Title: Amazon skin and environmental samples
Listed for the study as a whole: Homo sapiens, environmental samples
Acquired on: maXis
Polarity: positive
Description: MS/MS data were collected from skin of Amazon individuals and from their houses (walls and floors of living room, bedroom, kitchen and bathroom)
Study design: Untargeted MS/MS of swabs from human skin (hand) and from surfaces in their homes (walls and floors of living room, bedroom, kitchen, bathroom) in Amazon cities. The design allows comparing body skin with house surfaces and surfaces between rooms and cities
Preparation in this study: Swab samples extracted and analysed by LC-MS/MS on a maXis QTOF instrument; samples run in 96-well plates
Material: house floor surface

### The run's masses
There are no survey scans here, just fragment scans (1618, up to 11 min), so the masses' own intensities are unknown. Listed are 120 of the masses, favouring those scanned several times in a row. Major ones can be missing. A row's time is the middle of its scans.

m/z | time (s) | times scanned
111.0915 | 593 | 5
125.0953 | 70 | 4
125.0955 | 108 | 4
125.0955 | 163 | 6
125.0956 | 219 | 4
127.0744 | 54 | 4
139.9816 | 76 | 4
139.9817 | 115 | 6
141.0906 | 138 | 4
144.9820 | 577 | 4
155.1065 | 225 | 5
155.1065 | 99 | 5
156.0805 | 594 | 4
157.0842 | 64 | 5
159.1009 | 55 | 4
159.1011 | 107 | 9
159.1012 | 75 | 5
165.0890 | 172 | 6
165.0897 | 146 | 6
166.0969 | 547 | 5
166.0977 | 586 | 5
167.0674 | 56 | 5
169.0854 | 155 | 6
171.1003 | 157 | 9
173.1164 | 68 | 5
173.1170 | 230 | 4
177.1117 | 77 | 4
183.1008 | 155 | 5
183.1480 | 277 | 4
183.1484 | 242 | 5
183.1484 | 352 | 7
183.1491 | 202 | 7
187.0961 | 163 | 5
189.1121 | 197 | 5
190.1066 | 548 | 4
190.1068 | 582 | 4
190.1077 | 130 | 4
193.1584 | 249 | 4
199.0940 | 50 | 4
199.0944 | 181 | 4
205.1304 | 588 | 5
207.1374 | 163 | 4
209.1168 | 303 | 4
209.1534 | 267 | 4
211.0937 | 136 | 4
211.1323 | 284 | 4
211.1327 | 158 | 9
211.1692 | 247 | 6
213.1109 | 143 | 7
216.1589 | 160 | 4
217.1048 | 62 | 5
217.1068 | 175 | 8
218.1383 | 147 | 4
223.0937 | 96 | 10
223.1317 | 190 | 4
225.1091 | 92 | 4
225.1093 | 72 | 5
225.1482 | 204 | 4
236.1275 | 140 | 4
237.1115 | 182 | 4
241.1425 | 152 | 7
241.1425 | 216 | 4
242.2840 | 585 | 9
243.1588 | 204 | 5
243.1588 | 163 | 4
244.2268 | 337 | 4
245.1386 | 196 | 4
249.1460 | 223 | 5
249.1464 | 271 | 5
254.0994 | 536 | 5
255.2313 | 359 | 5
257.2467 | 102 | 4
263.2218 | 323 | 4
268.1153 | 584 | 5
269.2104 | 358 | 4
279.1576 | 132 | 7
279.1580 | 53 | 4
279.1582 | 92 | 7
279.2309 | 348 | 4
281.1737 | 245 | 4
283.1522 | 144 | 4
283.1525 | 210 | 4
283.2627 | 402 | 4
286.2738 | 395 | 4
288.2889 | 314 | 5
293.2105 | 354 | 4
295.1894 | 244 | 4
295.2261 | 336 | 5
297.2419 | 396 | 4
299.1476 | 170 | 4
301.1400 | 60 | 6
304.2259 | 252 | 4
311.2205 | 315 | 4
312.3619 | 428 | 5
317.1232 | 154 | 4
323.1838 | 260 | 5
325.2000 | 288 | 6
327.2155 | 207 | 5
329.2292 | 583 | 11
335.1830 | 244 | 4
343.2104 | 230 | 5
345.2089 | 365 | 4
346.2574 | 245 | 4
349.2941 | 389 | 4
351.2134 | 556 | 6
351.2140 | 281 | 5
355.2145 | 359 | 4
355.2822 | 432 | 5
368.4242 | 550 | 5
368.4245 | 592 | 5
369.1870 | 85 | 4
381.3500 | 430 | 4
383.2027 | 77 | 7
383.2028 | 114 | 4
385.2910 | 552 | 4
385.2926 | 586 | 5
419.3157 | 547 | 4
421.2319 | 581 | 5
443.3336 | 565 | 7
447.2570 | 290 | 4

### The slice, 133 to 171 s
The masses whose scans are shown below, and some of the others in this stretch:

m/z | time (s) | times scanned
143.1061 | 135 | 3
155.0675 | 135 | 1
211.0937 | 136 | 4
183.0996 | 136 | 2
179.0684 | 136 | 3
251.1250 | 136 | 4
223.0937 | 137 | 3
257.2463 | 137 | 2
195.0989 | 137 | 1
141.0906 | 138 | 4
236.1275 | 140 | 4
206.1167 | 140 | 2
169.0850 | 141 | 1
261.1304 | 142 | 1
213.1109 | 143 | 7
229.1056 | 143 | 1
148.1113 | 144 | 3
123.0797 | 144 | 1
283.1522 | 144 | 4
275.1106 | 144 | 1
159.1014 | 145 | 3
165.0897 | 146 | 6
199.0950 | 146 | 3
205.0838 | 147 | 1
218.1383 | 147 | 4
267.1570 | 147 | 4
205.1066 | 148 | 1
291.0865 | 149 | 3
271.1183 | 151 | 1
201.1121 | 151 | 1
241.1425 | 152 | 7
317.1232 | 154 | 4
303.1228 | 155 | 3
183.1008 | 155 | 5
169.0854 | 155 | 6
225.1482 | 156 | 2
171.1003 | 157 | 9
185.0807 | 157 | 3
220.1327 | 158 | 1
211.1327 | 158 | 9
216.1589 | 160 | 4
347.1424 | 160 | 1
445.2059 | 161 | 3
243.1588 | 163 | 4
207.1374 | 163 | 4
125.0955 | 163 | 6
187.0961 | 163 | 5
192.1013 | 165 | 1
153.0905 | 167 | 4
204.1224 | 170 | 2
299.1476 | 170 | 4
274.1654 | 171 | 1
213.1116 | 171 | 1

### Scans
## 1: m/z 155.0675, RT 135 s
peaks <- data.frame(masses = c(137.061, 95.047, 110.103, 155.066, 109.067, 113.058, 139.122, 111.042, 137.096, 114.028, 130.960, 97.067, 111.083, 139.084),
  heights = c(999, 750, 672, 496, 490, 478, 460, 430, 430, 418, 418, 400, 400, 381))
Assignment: Mass differences fit C2H2O to 113.058. No confident formula. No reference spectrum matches.

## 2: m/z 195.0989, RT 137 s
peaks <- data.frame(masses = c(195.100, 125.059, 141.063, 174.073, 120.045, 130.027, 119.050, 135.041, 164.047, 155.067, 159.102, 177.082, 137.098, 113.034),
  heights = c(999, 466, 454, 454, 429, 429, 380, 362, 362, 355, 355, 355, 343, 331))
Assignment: Tentative composition C9H16NaO3+. This scan alone may not settle the call. Some main peaks are unassigned, so the spectrum may be mixed.

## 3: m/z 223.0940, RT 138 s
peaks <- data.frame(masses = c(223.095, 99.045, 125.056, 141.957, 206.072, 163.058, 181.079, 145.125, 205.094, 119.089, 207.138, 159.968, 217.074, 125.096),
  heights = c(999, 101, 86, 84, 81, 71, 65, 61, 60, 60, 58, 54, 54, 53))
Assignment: Tentative composition C10H16NaO4+. This scan alone may not settle the call.

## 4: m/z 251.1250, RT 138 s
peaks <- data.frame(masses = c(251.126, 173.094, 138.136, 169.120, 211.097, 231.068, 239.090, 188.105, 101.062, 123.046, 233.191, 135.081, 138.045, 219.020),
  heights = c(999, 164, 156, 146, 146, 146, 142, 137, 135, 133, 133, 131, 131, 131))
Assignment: Tentative composition C12H20NaO4+. This scan alone may not settle the call.

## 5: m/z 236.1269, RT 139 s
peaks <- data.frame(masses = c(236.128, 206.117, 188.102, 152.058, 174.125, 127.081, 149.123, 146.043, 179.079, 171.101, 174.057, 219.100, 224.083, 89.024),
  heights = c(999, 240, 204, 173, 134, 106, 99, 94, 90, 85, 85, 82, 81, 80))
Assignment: Tentative composition C13H18NO3+. This scan alone may not settle the call.

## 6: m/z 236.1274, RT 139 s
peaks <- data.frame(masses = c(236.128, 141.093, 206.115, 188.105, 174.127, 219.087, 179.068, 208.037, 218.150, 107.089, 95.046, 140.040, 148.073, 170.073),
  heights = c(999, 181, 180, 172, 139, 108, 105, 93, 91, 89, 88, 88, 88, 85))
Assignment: Tentative composition C13H18NO3+. This scan alone may not settle the call.

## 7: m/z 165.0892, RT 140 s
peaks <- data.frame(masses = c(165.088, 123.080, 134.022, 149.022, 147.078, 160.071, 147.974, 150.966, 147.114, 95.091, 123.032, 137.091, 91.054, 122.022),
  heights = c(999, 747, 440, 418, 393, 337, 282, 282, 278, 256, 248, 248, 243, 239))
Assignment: Tentative composition C8H14NaO2+. This scan alone may not settle the call. Some main peaks are unassigned, so the spectrum may be mixed.

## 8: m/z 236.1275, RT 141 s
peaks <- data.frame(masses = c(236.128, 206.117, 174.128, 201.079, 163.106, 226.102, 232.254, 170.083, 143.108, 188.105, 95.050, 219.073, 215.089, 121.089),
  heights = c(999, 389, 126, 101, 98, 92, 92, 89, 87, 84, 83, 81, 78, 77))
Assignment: Tentative composition C13H18NO3+. This scan alone may not settle the call.

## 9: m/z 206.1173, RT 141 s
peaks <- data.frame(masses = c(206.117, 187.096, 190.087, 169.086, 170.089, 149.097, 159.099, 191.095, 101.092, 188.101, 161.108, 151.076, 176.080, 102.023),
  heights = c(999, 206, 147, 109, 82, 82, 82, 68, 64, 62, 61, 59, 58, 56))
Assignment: Tentative composition C12H16NO2+.

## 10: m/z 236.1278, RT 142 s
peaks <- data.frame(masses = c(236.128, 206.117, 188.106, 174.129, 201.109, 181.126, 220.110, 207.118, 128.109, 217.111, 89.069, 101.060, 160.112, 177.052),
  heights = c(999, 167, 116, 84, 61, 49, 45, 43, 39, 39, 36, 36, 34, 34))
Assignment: Tentative composition C13H18NO3+.

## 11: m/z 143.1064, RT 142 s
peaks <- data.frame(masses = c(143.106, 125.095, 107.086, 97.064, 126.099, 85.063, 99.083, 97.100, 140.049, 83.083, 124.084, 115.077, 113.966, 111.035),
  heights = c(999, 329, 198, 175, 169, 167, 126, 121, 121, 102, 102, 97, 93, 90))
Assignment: Likely formula C8H14O2 ([M+H]+, ion C8H15O2+).

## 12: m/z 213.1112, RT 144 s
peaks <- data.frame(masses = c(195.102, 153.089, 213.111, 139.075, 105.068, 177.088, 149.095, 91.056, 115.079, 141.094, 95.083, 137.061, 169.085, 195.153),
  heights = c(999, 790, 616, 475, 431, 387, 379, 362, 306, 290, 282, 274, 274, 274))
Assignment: Composition C11H17O4+; not identified further. This scan alone may not settle the call. Some main peaks are unassigned, so the spectrum may be mixed.

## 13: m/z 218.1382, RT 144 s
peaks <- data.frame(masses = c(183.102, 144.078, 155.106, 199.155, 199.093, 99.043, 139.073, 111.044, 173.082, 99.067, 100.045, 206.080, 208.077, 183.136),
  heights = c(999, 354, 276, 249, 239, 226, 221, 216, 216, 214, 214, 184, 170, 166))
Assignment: Tentative composition C10H20NO4+. Some main peaks are unassigned, so the spectrum may be mixed.

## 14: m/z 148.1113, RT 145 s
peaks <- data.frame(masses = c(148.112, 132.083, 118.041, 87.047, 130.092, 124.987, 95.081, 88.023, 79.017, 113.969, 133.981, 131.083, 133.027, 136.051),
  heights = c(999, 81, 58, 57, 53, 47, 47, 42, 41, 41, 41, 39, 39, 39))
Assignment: No confident formula. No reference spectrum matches.

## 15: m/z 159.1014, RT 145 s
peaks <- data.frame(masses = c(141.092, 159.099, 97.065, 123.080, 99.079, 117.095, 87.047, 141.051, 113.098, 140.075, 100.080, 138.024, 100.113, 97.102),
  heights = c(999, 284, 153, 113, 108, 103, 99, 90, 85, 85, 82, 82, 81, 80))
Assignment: Likely formula C8H14O3 ([M+H]+, ion C8H15O3+). This scan alone may not settle the call. Confidence 0.72.
Peak formulas, by exact mass: 141.092 C8H13O2+ (loss of H2O); 123.080 C8H11O+ (loss of 2 H2O); 99.079 C6H11O+ (loss of C2H4O2); 97.102 C7H13+ (loss of CH2O3); 97.065 C6H9O+ (loss of C2H6O2)

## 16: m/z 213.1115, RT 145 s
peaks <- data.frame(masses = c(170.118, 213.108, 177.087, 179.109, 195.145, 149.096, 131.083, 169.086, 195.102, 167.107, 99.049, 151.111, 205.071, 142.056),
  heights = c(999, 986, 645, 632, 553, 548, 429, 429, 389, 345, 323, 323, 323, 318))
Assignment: Mass differences fit H2O to 195.102, CH2O2 to 167.107, CH2O2 + H2O to 149.096. No confident formula. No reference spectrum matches.

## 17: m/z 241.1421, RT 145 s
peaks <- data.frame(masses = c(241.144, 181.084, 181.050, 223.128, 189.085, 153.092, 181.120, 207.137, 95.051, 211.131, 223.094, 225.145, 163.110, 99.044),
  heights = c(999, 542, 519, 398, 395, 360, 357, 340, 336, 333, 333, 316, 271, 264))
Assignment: Tentative composition C13H21O4+. This scan alone may not settle the call. Some main peaks are unassigned, so the spectrum may be mixed.

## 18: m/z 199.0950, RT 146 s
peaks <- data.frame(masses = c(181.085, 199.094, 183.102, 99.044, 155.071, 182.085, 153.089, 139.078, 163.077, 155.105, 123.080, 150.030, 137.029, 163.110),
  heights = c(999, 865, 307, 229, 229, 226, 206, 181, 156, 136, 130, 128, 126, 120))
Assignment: Tentative composition C8H16NaO4+. This scan alone may not settle the call.

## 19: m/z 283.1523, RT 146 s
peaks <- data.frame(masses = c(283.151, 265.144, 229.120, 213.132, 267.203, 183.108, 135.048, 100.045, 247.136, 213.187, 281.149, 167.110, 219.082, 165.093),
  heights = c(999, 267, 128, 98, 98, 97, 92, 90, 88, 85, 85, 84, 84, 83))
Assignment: Mass differences fit 3 H2O to 229.120. No confident formula. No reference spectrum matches.

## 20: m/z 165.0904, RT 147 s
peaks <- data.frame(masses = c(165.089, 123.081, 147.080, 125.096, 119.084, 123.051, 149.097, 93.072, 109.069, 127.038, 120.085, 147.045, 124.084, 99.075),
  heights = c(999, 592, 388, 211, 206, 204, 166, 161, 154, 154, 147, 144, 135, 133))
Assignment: Mass differences fit H2O to 147.080, C2H2O to 123.081, CH2O2 to 119.084. Small ions: 125.096 C8H13O+. Ranked ion formulas (unconfirmed): C10H13O2+, score 0.31. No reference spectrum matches.

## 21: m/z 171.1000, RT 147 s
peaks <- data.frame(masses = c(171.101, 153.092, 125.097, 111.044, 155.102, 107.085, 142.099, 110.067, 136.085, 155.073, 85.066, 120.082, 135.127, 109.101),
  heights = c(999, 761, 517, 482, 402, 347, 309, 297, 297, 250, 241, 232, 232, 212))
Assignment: Small ions: 109.101 C8H13+, 107.085 C8H11+. No confident formula. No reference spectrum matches.

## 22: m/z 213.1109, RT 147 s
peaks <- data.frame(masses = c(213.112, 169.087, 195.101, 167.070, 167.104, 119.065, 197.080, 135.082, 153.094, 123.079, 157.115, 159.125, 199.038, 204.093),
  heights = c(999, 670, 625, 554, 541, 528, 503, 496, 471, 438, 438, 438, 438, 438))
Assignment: Tentative composition C11H17O4+. This scan alone may not settle the call.

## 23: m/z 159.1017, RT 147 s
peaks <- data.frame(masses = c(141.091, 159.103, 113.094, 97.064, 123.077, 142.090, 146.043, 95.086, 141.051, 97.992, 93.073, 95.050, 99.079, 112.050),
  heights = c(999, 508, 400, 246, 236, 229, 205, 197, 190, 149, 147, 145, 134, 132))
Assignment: Composition C8H15O3+; not identified further.

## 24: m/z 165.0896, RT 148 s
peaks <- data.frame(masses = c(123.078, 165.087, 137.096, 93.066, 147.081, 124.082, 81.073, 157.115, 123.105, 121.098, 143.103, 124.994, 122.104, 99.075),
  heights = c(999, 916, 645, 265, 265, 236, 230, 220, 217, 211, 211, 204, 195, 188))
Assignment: Tentative composition C8H14NaO2+. This scan alone may not settle the call.

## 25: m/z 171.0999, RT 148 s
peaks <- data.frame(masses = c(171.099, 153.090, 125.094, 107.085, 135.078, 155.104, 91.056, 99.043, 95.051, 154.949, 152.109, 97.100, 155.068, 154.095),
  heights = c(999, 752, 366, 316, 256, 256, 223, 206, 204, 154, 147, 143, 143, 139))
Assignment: Mass differences fit 2 H2O to 135.078, CH2O2 to 125.094, CH2O2 + H2O to 107.085, C2H2O3 to 97.100. Small ions: 97.100 C7H13+. No confident formula. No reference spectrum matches.

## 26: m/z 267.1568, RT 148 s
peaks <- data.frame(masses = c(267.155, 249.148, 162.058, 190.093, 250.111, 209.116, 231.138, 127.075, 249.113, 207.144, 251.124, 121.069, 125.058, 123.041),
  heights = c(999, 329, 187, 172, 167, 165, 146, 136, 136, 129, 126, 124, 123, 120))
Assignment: Tentative composition C13H24NaO4+. The call may need more than this one scan.

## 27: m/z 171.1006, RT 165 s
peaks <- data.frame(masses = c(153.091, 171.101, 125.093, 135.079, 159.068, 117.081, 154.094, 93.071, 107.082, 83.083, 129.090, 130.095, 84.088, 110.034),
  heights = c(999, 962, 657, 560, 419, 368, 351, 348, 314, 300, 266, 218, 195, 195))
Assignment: Mass differences fit H2O to 153.091, 2 H2O to 135.079, C2H2O to 129.090. Small ions: 93.071 C7H9+. No confident formula. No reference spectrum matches.

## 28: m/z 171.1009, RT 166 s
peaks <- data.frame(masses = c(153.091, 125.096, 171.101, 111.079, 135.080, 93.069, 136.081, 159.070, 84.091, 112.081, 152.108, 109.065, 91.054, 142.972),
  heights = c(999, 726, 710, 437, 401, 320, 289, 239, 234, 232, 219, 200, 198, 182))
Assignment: Composition C9H15O3+; not identified further.

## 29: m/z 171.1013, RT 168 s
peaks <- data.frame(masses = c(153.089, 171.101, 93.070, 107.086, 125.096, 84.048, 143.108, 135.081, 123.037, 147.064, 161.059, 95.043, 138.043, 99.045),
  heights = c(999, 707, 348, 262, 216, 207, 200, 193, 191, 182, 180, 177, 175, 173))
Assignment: Composition C9H15O3+; not identified further.

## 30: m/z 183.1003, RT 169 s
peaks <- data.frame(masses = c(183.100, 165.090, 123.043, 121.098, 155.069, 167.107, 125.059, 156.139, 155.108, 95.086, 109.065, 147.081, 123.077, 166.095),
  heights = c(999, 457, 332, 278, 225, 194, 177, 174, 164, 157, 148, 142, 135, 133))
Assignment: Tentative composition C6H11N6O+.

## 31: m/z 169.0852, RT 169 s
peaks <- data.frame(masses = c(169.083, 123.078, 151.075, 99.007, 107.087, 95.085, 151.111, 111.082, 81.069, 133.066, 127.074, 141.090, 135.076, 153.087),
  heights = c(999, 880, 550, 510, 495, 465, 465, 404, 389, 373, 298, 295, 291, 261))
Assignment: Mass differences fit H2O to 151.075, CO to 141.090, C2H2O to 127.074, C2H2O3 to 95.085. Small ions: 107.087 C8H11+, 95.085 C7H11+, 81.069 C6H9+. No confident formula. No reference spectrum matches.

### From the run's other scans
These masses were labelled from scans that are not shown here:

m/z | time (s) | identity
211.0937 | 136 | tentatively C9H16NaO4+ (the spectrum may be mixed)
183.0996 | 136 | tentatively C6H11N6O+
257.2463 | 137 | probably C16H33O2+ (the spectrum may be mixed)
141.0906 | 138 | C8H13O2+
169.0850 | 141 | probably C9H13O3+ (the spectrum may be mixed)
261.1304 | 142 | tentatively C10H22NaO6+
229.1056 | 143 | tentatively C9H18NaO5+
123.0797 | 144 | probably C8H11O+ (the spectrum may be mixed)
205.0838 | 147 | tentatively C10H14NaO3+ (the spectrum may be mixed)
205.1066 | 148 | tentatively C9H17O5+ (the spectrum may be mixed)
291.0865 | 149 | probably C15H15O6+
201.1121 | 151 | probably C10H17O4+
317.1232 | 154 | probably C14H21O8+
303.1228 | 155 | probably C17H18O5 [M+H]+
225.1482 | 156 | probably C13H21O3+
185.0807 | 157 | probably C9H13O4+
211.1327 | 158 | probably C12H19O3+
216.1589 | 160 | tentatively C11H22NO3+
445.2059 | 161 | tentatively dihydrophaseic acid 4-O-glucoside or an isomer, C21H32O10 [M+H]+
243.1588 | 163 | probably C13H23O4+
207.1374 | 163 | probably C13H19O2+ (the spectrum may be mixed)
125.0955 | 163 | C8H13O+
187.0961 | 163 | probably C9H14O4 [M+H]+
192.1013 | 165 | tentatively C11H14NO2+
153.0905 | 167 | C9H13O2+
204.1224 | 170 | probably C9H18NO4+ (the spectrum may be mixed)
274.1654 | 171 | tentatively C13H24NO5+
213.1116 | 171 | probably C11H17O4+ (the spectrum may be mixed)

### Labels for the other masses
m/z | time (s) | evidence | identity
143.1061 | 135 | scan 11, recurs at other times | probably C8H14O2 [M+H]+ (perhaps background, or a peak's tail)
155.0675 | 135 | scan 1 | not assigned
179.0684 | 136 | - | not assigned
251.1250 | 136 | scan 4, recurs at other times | tentatively C12H20NaO4+ (perhaps background, or a peak's tail)
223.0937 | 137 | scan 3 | tentatively C10H16NaO4+
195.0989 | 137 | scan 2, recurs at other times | tentatively C9H16NaO3+ (the spectrum may be mixed) (perhaps background, or a peak's tail)
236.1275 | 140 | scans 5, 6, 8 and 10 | tentatively C13H18NO3+
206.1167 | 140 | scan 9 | tentatively C12H16NO2+
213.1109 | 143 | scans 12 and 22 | probably C11H17O4+ (the spectrum may be mixed)
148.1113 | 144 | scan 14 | not assigned
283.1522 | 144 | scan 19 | not assigned
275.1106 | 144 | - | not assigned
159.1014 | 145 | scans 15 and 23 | probably C8H14O3 [M+H]+
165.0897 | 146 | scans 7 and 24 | tentatively C8H14NaO2+ (the spectrum may be mixed)
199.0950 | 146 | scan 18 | tentatively C8H16NaO4+
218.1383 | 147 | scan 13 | tentatively C10H20NO4+ (the spectrum may be mixed)
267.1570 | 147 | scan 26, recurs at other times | tentatively C13H24NaO4+ (perhaps background, or a peak's tail)
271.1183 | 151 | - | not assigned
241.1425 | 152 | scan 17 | tentatively C13H21O4+ (the spectrum may be mixed)
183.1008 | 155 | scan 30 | tentatively C6H11N6O+
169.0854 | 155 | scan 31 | not assigned
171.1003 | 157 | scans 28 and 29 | probably C9H15O3+
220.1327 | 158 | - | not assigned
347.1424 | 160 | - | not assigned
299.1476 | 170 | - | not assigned